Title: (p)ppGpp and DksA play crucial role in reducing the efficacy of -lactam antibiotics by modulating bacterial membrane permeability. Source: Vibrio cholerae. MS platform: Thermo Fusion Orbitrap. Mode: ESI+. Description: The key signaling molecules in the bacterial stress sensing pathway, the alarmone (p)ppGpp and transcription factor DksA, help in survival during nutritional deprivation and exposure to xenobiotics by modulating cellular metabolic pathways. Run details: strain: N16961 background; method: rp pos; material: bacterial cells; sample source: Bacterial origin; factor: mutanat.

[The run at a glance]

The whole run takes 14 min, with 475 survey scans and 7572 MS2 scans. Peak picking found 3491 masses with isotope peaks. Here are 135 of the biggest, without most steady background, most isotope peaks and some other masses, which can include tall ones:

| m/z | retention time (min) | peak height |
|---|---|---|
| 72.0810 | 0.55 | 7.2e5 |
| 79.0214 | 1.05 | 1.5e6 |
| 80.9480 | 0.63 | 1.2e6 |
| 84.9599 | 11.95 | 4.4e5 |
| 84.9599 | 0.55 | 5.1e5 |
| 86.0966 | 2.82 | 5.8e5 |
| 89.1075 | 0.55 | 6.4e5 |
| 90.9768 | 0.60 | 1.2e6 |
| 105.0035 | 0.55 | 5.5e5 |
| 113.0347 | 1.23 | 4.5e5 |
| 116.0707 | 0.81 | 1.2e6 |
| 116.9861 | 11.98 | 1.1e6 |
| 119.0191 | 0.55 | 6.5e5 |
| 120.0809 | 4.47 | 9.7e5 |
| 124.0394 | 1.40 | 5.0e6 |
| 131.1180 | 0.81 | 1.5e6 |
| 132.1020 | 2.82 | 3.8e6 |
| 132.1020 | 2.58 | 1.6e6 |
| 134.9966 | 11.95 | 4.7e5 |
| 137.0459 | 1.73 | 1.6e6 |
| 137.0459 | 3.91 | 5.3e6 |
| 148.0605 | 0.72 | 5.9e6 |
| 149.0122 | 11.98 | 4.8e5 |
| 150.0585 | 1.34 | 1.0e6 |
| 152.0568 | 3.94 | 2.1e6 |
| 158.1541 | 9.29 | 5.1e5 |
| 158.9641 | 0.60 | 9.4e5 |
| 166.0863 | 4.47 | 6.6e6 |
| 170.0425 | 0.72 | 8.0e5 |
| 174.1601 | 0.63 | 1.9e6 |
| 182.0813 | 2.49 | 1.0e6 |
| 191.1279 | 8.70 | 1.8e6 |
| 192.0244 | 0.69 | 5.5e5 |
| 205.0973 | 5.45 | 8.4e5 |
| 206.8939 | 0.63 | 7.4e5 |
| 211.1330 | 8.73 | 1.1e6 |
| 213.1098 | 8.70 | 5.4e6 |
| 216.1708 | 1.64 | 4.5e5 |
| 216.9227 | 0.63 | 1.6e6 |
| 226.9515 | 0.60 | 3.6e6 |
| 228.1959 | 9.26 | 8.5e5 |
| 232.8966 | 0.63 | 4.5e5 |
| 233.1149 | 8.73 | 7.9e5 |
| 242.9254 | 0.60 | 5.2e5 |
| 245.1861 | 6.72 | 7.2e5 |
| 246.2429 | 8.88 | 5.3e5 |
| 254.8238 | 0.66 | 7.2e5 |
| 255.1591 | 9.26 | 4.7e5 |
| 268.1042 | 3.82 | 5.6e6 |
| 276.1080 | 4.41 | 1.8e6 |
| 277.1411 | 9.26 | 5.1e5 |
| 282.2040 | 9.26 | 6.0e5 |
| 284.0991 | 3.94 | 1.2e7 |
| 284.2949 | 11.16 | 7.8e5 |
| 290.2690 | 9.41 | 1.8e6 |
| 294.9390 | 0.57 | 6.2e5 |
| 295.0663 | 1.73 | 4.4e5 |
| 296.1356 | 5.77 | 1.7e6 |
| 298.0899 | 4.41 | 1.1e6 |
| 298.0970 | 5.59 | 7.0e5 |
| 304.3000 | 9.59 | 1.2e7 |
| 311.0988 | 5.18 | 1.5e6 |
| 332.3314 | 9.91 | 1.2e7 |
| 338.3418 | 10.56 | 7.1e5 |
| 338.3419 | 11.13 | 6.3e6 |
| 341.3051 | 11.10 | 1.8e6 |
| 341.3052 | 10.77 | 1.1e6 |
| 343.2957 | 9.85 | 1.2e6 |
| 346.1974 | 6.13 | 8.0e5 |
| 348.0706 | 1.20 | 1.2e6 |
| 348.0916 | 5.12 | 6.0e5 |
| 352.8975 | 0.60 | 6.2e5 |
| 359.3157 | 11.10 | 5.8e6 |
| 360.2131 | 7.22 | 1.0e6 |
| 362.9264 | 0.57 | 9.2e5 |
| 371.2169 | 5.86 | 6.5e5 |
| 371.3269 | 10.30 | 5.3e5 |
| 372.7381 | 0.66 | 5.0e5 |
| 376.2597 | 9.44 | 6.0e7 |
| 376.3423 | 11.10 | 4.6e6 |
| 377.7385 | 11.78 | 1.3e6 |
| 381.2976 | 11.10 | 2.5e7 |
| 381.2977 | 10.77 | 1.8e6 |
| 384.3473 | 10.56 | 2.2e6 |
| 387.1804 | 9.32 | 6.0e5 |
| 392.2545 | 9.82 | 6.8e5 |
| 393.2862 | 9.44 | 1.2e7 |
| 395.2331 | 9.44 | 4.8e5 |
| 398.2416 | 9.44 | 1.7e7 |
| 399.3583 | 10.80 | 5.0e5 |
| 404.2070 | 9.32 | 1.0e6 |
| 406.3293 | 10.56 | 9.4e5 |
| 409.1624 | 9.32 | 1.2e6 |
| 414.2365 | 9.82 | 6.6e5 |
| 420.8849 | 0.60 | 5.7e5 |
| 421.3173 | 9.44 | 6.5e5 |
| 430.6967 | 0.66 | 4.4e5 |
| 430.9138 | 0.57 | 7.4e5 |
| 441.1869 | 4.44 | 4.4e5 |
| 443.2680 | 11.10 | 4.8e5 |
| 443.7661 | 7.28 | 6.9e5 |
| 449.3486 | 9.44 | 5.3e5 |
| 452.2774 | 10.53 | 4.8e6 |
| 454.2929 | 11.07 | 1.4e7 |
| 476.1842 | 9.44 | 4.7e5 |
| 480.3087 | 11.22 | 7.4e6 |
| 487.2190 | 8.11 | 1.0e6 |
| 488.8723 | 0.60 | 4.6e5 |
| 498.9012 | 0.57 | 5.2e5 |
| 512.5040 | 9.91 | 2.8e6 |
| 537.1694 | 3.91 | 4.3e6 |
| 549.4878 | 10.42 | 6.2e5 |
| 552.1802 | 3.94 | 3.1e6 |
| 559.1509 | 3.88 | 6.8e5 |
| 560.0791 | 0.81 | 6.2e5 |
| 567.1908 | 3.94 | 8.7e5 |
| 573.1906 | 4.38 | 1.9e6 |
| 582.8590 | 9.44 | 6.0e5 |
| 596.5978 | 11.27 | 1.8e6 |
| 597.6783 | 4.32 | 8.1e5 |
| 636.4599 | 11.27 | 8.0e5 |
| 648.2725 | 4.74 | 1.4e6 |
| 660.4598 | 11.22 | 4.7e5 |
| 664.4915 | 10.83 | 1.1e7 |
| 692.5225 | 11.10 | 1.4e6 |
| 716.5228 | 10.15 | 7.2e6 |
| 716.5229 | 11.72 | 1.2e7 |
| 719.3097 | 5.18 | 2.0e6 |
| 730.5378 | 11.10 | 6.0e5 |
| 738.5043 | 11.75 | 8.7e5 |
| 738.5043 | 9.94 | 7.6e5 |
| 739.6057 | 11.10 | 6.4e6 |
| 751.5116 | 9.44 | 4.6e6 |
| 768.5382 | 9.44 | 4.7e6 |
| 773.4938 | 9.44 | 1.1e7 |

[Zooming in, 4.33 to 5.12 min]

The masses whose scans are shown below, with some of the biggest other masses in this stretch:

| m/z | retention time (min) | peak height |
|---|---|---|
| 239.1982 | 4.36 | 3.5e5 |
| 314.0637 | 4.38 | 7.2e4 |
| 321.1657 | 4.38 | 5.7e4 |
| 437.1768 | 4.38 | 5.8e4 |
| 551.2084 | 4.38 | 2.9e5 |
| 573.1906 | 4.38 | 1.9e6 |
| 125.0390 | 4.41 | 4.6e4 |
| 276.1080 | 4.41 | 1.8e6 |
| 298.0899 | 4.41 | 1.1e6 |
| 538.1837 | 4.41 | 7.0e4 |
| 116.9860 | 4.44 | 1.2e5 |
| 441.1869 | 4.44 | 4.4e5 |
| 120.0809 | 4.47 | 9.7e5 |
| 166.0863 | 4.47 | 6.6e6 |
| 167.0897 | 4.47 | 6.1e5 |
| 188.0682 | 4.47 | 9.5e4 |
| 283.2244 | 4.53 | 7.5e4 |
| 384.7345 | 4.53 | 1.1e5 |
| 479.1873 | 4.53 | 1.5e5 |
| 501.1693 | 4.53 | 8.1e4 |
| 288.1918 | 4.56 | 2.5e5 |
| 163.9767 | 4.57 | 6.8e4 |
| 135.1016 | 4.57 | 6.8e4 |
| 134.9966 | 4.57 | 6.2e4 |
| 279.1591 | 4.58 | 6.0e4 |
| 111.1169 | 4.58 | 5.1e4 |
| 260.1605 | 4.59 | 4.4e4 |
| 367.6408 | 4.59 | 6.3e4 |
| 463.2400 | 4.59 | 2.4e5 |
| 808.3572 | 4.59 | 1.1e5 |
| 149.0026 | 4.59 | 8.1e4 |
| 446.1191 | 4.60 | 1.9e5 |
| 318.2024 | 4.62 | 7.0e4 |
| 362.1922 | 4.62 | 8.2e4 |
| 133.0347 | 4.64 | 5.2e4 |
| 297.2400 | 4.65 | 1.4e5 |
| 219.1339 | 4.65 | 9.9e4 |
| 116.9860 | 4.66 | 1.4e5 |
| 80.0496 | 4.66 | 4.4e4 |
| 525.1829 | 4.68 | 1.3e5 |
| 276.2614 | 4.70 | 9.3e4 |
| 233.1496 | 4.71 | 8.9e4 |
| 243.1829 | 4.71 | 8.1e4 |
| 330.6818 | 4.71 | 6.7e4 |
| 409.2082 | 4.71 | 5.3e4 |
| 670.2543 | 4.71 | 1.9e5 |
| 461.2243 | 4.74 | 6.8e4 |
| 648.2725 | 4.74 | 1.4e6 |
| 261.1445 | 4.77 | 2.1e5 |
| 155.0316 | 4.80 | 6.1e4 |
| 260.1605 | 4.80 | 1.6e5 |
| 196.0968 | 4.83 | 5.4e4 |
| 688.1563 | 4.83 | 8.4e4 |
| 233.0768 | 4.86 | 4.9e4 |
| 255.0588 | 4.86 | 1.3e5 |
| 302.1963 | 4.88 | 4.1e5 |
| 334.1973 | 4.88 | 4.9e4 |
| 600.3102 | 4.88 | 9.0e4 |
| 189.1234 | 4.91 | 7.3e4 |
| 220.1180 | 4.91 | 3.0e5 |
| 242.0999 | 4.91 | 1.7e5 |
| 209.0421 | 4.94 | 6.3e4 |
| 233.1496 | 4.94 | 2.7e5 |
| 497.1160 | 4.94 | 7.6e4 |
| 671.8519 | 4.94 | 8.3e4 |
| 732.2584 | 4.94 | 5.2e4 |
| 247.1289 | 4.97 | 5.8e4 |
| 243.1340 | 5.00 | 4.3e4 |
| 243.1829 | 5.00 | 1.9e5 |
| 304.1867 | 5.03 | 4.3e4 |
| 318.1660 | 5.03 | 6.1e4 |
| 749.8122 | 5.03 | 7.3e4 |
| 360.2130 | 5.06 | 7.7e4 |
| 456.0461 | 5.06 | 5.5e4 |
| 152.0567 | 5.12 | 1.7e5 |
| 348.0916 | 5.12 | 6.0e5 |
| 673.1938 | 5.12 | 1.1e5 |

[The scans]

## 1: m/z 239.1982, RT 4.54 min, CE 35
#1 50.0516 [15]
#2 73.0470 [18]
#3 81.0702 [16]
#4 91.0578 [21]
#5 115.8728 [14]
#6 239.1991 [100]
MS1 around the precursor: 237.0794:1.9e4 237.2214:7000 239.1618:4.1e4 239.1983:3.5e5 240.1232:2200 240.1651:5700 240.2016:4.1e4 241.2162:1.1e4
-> Composition C13H28NaO2+; not identified further. Another ion of the same compound would help confirm this.

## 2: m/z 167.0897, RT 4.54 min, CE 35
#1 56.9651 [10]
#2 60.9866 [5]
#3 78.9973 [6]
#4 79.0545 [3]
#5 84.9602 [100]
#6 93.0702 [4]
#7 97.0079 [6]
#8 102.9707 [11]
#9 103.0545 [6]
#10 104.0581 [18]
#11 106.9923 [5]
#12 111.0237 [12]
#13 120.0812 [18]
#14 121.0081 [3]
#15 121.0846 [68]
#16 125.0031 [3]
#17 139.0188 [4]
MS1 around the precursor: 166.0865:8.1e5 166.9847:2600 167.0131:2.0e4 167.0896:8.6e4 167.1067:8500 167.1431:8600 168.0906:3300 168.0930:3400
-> Composition C9H12NO2+; not identified further. What was isolated is the M+1 isotope of that ion.

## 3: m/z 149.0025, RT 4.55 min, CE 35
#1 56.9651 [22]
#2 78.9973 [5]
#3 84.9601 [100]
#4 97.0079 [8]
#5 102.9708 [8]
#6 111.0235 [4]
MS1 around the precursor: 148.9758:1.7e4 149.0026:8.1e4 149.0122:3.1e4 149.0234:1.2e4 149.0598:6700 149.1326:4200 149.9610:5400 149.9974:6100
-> Likely calcium adduct ion: CaC5H5N2O+.

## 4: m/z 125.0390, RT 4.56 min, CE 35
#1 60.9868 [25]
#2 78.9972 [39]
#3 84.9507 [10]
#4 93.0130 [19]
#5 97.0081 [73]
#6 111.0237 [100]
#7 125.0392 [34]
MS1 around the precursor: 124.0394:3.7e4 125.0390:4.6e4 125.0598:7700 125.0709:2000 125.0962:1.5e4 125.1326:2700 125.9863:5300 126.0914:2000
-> Likely aluminium adduct ion: AlC2H10O4+.

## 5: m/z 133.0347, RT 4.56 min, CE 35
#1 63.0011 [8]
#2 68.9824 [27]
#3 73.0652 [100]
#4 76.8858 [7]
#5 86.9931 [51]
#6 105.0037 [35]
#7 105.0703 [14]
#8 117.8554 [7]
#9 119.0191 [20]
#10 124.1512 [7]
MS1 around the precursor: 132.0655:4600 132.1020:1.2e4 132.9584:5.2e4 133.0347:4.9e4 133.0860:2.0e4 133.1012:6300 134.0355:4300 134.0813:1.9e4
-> Likely magnesium adduct ion: MgC3H9O4+. The spectrum may be mixed.

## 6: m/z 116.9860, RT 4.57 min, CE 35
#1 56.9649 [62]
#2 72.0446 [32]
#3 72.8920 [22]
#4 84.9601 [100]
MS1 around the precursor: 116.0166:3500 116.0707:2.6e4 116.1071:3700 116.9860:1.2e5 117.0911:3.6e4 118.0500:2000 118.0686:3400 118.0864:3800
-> Reads as inorganic or metal-containing ion. This scan alone may not settle the call.

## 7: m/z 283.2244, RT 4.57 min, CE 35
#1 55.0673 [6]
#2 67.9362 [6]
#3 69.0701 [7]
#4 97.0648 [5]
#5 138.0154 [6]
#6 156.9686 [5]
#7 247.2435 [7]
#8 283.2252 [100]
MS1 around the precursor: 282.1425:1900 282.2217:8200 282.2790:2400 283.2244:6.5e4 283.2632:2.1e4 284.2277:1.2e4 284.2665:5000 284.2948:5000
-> Composition C15H32NaO3+; not identified further. Another ion of the same compound would help confirm this.

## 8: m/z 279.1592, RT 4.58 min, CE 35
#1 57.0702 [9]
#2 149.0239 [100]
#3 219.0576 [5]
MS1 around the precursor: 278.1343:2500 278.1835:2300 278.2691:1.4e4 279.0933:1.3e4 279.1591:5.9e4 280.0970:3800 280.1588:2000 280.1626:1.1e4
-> [M+H]+ of C16H22O4; probably Dibutyl phthalate, CCCCOC(=O)c1ccccc1C(=O)OCCCC or a near isomer.
Peak assignments:
149.0239 C8H5O3+
57.0702 C4H9+

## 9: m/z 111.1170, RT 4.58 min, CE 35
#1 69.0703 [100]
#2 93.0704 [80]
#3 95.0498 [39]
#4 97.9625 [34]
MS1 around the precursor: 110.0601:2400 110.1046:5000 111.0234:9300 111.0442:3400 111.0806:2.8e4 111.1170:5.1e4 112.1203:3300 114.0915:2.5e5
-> Composition C8H15+; not identified further.

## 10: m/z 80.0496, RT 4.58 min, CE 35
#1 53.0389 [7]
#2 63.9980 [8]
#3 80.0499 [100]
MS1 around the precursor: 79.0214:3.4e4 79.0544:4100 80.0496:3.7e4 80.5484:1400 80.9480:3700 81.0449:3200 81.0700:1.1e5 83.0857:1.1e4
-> Ion formula probably C5H6N+.

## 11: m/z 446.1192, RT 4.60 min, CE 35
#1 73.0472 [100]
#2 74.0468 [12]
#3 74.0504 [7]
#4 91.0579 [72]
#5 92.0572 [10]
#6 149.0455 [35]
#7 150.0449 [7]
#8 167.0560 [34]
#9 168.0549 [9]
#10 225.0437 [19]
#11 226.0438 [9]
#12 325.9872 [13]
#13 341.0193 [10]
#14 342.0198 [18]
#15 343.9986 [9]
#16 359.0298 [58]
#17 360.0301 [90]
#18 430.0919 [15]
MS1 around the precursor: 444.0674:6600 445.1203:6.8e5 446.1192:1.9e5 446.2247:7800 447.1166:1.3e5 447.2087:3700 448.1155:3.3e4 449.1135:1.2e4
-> Reads as siloxane background ion.

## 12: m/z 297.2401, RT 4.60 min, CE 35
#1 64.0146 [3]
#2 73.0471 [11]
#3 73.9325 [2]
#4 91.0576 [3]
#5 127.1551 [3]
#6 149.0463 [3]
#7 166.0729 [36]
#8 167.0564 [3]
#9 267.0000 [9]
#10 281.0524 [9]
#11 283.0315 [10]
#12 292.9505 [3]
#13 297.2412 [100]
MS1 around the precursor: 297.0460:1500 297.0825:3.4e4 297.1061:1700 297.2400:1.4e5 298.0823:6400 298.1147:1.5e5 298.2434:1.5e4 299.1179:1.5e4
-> Composition C16H34NaO3+; not identified further. Another ion of the same compound would help confirm this.

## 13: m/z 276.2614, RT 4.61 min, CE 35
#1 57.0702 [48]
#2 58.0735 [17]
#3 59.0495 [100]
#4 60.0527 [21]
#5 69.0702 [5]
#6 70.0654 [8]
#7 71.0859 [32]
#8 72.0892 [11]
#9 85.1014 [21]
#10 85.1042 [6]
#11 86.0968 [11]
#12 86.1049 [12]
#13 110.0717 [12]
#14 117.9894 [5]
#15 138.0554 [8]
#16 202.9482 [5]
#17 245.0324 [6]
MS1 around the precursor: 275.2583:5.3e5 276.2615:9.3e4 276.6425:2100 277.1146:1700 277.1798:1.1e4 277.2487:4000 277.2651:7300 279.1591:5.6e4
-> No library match. Formula: undetermined. By mass alone: 71.0859 C5H11+, 70.0654 C4H8N+, 59.0495 C3H7O+, 57.0702 C4H9+.

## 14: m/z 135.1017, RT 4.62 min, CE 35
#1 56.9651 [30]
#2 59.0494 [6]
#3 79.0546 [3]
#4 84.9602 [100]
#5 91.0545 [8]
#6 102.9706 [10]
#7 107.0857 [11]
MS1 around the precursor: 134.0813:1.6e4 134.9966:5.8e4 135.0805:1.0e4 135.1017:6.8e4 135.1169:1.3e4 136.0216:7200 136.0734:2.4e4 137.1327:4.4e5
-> Ion formula probably C6H15O3+. Much of the strong signal is not assigned to this ion. The spectrum may be mixed.

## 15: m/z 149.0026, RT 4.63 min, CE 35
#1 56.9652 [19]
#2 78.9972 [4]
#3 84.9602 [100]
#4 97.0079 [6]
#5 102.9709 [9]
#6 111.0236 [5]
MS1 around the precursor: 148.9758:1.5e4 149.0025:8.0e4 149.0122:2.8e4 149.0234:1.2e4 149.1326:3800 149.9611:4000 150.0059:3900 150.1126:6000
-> Likely calcium adduct ion: CaC5H5N2O+.

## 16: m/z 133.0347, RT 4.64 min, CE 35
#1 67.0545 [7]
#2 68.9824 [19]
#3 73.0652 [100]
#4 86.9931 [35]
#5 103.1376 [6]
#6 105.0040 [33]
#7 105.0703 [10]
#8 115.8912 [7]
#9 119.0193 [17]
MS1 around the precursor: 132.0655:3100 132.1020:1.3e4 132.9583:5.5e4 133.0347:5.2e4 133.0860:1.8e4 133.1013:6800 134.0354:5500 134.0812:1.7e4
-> Likely magnesium adduct ion: MgC3H9O4+. The spectrum may be mixed.

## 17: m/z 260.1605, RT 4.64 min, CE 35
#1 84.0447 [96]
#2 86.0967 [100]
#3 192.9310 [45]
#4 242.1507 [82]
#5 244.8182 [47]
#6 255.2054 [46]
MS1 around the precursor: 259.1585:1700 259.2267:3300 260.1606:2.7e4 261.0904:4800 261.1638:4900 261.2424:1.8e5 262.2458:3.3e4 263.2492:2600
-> Ion formula probably C11H22N3O4+.
Peak assignments:
242.1507 C11H20N3O3+ (H2O lost)
86.0967 C5H12N+
84.0447 C4H6NO+
Candidates for C11H21N3O4 [M+H]+, with the chance of each:
0.07 leucyl-glutamine, CC(C)CC(N)C(=O)NC(CCC(N)=O)C(=O)O
0.06 CCC(C)C(NC(=O)C(CCO)NC=O)C(N)=O (in silico)
0.04 CC(C)CC(NC(=O)C(NC=O)C(C)O)C(N)=O (in silico)
0.83 none of these

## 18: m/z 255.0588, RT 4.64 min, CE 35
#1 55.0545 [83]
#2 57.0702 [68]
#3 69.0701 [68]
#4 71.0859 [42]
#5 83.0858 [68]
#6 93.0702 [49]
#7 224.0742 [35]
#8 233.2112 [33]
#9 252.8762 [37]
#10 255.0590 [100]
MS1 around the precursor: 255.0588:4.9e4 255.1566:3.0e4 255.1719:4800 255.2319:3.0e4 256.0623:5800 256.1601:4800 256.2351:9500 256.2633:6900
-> [M+Na]+ of C8H12N2O6; best candidate, uncertain: CC(NC(=O)C(=O)NC(C)C(=O)O)C(=O)O. Another ion of the same compound would help confirm this. The spectrum may be mixed.
Peak assignments:
255.0590 precursor
93.0702 C7H9+
83.0858 C6H11+
71.0859 C5H11+
69.0701 C5H9+
57.0702 C4H9+
55.0545 C4H7+

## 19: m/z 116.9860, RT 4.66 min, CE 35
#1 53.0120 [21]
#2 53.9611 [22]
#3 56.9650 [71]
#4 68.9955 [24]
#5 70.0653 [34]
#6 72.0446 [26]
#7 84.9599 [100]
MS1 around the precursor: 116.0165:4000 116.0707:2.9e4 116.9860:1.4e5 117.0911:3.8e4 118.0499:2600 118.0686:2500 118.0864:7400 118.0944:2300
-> Reads as inorganic or metal-containing ion.

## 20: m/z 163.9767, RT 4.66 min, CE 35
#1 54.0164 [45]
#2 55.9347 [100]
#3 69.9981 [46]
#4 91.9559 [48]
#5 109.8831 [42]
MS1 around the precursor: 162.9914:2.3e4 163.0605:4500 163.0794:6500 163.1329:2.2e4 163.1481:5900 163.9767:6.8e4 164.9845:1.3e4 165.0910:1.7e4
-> Reads as inorganic or metal-containing ion.

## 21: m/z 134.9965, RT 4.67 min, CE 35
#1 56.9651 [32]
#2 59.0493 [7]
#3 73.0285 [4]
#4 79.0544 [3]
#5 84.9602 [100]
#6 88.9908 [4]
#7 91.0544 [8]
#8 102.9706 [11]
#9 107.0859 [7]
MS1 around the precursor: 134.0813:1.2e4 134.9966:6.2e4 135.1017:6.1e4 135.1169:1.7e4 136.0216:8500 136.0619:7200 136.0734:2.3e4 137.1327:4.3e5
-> Likely calcium adduct ion: CaC2H7O4+. The spectrum may be mixed.

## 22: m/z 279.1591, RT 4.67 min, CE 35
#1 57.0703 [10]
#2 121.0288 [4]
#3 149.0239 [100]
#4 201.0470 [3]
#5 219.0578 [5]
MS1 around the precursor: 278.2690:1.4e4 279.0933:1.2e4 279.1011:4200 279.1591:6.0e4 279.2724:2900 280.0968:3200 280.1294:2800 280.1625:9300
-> [M+H]+ of C16H22O4; probably Dibutyl phthalate, CCCCOC(=O)c1ccccc1C(=O)OCCCC or a near isomer.
Peak assignments:
149.0239 C8H5O3+
121.0288 C7H5O2+
57.0703 C4H9+

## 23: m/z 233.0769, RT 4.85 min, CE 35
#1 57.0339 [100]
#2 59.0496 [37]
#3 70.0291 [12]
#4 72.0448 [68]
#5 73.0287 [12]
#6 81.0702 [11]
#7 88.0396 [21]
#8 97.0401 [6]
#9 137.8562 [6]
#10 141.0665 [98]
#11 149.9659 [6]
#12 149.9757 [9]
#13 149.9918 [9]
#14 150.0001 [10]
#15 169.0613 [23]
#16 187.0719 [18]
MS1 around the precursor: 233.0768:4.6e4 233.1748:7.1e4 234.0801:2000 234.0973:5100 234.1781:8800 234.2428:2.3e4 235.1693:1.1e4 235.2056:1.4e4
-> This mass peaks at the same time as that of scan 18, and together they fit one molecule, C8H12N2O6, as [M+Na]+ there and [M+H]+ here. [M+H]+ of C8H12N2O6; best candidate, uncertain: CC(NC(=O)C(=O)NC(C)C(=O)O)C(=O)O. The spectrum may be mixed.
Peak assignments:
187.0719 C7H11N2O4+ (CH2O2 lost)
169.0613 C7H9N2O3+ (CH2O2 + H2O lost)
141.0665 C6H9N2O2+ (C2H4O4 lost)
97.0401 C4H5N2O+
88.0396 C3H6NO2+
81.0702 C6H9+
73.0287 C3H5O2+
72.0448 C3H6NO+
70.0291 C3H4NO+
59.0496 C3H7O+
57.0339 C3H5O+
Candidates for C8H12N2O6 [M+H]+, with the chance of each:
0.64 CC(NC(=O)C(=O)NC(C)C(=O)O)C(=O)O
0.36 none of these

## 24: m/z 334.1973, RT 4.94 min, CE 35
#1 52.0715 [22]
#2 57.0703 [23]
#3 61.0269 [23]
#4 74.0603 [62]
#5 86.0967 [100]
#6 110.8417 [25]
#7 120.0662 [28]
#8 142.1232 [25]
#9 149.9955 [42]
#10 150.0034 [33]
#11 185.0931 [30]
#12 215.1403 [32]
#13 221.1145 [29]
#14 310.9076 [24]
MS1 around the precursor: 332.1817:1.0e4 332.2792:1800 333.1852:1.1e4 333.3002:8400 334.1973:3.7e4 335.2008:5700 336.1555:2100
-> Ion formula probably C14H28N3O6+.
Peak assignments:
221.1145 C8H17N2O5+
215.1403 C10H19N2O3+
185.0931 C8H13N2O3+
150.0034 C3H4NO6+
142.1232 C8H16NO+
120.0662 C4H10NO3+
86.0967 C5H12N+
74.0603 C3H8NO+
57.0703 C4H9+
Candidates for C14H27N3O6 [M+H]+, with the chance of each:
0.21 Ile-Thr-Thr, CCC(C)C(N)C(=O)NC(C(=O)NC(C(=O)O)C(C)O)C(C)O
0.06 Leu-Thr-Thr, CC(C)CC(N)C(=O)NC(C(=O)NC(C(=O)O)C(C)O)C(C)O
0.05 Thr-Thr-Ile, CCC(C)C(NC(=O)C(NC(=O)C(N)C(C)O)C(C)O)C(=O)O
0.04 Thr-Ile-Thr, CCC(C)C(NC(=O)C(N)C(C)O)C(=O)NC(C(=O)O)C(C)O
0.64 none of these

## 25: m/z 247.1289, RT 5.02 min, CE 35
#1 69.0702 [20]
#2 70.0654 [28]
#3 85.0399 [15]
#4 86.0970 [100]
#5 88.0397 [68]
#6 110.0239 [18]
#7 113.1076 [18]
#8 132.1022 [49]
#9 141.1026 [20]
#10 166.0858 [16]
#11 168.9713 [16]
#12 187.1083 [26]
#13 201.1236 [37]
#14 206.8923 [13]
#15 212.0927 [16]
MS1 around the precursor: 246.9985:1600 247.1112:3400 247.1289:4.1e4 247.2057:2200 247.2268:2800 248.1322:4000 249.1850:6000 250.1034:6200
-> Level 3: C10H18N2O5 | [M+H]+ | aspartylleucine or isomer | CC(C)CC(NC(=O)C(N)CC(=O)O)C(=O)O.
Peak assignments:
212.0927 C10H14NO4+ (H2O + NH3 lost)
201.1236 C9H17N2O3+ (CH2O2 lost)
187.1083 C8H15N2O3+ (C2H4O2 lost)
141.1026 C7H13N2O+
132.1022 C6H14NO2+
113.1076 C6H13N2+
110.0239 C5H4NO2+
88.0397 C3H6NO2+
86.0970 C5H12N+
85.0399 C3H5N2O+
70.0654 C4H8N+
69.0702 C5H9+

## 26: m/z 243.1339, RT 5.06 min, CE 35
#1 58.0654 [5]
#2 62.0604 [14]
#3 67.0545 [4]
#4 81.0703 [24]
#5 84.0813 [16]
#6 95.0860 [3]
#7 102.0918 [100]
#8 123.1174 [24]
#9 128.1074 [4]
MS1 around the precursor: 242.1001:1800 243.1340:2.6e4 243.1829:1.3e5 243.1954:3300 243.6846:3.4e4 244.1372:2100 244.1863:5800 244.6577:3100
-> Likely formula C11H18N2O4 ([M+H]+, ion C11H19N2O4+). The spectrum may be mixed.
Peak assignments:
123.1174 C9H15+
102.0918 C5H12NO+
84.0813 C5H10N+
81.0703 C6H9+
67.0545 C5H7+
62.0604 C2H8NO+
58.0654 C3H8N+
Candidates for C11H18N2O4 [M+H]+, with the chance of each:
0.13 CC(C)CC1NC(=O)C(CCC(=O)O)NC1=O
0.06 Pyroglutamylleucine, CC(C)CC(NC(=O)C1CCC(=O)N1)C(=O)O
0.04 3-(5-butan-2-yl-3,6-dioxopiperazin-2-yl)propanoic acid, CCC(C)C1NC(=O)C(CCC(=O)O)NC1=O
0.03 PyroglutamylIsoleucine, CCC(C)C(NC(=O)C1CCC(=O)N1)C(=O)O
0.74 none of these

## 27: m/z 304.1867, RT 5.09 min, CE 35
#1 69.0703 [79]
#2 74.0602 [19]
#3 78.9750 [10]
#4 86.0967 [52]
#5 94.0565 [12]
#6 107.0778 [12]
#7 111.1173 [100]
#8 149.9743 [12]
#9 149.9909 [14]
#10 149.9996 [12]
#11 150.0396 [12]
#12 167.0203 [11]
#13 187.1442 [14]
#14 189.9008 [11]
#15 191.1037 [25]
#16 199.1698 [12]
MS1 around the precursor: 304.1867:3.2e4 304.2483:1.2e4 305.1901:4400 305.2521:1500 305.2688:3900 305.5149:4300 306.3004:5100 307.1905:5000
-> Likely formula C13H25N3O5 ([M+H]+, ion C13H26N3O5+). This spectrum alone may not be enough to confirm it.
Peak assignments:
199.1698 C12H23O2+
191.1037 C7H15N2O4+
187.1442 C9H19N2O2+
150.0396 C4H8NO5+
111.1173 C8H15+
86.0967 C5H12N+
74.0602 C3H8NO+
69.0703 C5H9+
Candidates for C13H25N3O5 [M+H]+, with the chance of each:
0.35 Val-Ser-Val, CC(C)C(N)C(=O)NC(CO)C(=O)NC(C(=O)O)C(C)C
0.65 none of these

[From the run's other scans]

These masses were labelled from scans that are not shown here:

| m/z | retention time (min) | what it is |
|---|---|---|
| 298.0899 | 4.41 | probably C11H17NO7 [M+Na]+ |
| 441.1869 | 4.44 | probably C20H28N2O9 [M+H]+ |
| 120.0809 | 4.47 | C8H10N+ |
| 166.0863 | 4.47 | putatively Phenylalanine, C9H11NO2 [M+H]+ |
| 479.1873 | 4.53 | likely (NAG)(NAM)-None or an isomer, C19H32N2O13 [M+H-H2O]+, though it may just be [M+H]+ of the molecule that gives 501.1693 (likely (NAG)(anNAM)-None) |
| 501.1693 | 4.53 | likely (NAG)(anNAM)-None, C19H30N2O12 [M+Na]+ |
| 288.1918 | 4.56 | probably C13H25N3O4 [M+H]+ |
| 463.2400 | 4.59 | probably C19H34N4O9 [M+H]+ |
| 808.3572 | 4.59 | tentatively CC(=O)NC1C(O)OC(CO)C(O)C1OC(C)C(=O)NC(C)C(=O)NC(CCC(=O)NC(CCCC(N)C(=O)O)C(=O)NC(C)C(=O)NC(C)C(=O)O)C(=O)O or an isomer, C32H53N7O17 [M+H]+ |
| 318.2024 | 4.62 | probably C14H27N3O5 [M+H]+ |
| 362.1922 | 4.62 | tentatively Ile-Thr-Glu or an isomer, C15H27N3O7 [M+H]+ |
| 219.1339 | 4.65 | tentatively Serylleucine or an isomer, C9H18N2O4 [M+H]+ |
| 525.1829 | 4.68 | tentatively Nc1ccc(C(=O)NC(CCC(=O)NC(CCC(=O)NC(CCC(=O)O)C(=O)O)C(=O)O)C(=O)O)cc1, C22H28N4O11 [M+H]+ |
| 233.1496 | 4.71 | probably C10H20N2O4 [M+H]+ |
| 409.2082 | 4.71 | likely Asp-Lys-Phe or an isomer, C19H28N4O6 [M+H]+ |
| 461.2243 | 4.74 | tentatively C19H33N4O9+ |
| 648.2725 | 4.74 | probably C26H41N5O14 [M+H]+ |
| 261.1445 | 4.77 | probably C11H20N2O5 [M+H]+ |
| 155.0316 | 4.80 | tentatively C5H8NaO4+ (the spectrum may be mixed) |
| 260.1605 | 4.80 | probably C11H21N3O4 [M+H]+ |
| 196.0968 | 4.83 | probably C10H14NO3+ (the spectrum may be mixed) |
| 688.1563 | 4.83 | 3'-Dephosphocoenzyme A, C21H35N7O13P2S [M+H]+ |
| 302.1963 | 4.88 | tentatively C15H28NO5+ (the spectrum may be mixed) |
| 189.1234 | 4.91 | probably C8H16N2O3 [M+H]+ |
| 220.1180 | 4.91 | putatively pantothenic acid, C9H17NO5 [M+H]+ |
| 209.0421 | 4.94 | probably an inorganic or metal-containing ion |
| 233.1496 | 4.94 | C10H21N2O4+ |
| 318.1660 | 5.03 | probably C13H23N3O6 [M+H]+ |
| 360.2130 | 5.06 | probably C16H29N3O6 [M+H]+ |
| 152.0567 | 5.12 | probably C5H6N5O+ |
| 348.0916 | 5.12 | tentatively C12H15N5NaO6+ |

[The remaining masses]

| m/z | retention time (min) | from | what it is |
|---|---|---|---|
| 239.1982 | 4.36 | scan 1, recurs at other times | probably C13H28NaO2+ (perhaps background, or a peak's tail) |
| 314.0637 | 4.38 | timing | probably [M+K]+ of the molecule that gives 298.0899 (C11H17NO7) |
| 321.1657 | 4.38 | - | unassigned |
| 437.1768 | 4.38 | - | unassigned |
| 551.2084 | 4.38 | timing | probably [2M+H]+ of the molecule that gives 298.0899 (C11H17NO7) |
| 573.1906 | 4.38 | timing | probably [2M+Na]+ of the molecule that gives 298.0899 (C11H17NO7) |
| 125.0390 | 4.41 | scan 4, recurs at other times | probably an aluminium adduct ion (perhaps background, or a peak's tail) |
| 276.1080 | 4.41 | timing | probably [M+H]+ of the molecule that gives 298.0899 (C11H17NO7) |
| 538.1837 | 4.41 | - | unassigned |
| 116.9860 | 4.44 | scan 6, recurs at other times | probably an inorganic or metal-containing ion (perhaps background, or a peak's tail) |
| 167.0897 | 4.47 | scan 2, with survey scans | probably an isotope peak of 166.0863 |
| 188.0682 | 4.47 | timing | probably [M+Na]+ of the molecule that gives 166.0863 (putatively Phenylalanine) |
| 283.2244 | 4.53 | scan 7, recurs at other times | probably C15H32NaO3+ (perhaps background, or a peak's tail) |
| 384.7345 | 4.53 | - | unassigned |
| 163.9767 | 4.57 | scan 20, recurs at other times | probably an inorganic or metal-containing ion (perhaps background, or a peak's tail) |
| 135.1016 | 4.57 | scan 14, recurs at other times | tentatively C6H15O3+ (the spectrum may be mixed) (perhaps background, or a peak's tail) |
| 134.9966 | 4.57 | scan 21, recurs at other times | probably a calcium adduct ion (perhaps background, or a peak's tail) |
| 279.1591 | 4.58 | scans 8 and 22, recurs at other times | likely Dibutyl phthalate or an isomer, C16H22O4 [M+H]+, usually a lab contaminant (perhaps background, or a peak's tail) |
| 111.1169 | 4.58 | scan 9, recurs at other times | probably C8H15+ (perhaps background, or a peak's tail) |
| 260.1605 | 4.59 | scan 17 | tentatively C11H22N3O4+ |
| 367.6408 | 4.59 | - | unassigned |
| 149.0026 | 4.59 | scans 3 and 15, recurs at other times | probably a calcium adduct ion (perhaps background, or a peak's tail) |
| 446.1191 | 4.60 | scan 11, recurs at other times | probably a siloxane background ion (perhaps background, or a peak's tail) |
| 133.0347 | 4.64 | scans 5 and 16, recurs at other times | probably a magnesium adduct ion (perhaps background, or a peak's tail) |
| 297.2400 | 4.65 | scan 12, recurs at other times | probably C16H34NaO3+ (perhaps background, or a peak's tail) |
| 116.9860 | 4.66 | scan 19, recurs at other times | probably an inorganic or metal-containing ion (perhaps background, or a peak's tail) |
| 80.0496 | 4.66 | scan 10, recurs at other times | tentatively C5H6N+ (perhaps background, or a peak's tail) |
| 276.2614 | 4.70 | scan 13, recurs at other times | unassigned (perhaps background, or a peak's tail) |
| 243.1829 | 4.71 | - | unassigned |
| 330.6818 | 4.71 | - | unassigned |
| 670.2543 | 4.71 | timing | probably [M+Na]+ of the molecule that gives 648.2725 (C26H41N5O14) |
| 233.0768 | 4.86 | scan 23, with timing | probably [M+H]+ of the molecule that gives 255.0588 (tentatively CC(NC(=O)C(=O)NC(C)C(=O)O)C(=O)O) |
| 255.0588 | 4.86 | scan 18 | tentatively CC(NC(=O)C(=O)NC(C)C(=O)O)C(=O)O, C8H12N2O6 [M+Na]+ (the spectrum may be mixed) |
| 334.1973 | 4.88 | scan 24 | tentatively C14H28N3O6+ |
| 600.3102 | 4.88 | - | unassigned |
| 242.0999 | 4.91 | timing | probably [M+Na]+ of the molecule that gives 220.1180 (putatively pantothenic acid) |
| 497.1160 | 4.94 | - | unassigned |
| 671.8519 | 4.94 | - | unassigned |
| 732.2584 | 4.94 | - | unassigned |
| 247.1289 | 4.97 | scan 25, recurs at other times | tentatively aspartylleucine or an isomer, C10H18N2O5 [M+H]+ (perhaps background, or a peak's tail) |
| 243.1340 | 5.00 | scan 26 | probably C11H18N2O4 [M+H]+ (the spectrum may be mixed) |
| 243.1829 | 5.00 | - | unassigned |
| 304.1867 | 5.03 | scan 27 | probably C13H25N3O5 [M+H]+ |
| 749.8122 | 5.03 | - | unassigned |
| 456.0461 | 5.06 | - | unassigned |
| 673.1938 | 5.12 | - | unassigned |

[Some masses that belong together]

- At 4.41 min, 5 masses probably come from one molecule, C11H17NO7: 298.0899 [M+Na]+, 276.1080 [M+H]+, 314.0637 [M+K]+, 551.2084 [2M+H]+ and 573.1906 [2M+Na]+.
- At 4.47 min, 2 masses probably come from one molecule, putatively Phenylalanine (C9H11NO2): 166.0863 [M+H]+ and 188.0682 [M+Na]+.
- At 4.74 min, 2 masses probably come from one molecule, C26H41N5O14: 648.2725 [M+H]+ and 670.2543 [M+Na]+.
- At 4.86 min, 2 masses probably come from one molecule, tentatively CC(NC(=O)C(=O)NC(C)C(=O)O)C(=O)O (C8H12N2O6): 255.0588 [M+Na]+ and 233.0768 [M+H]+.
- At 4.91 min, 2 masses probably come from one molecule, putatively pantothenic acid (C9H17NO5): 220.1180 [M+H]+ and 242.0999 [M+Na]+.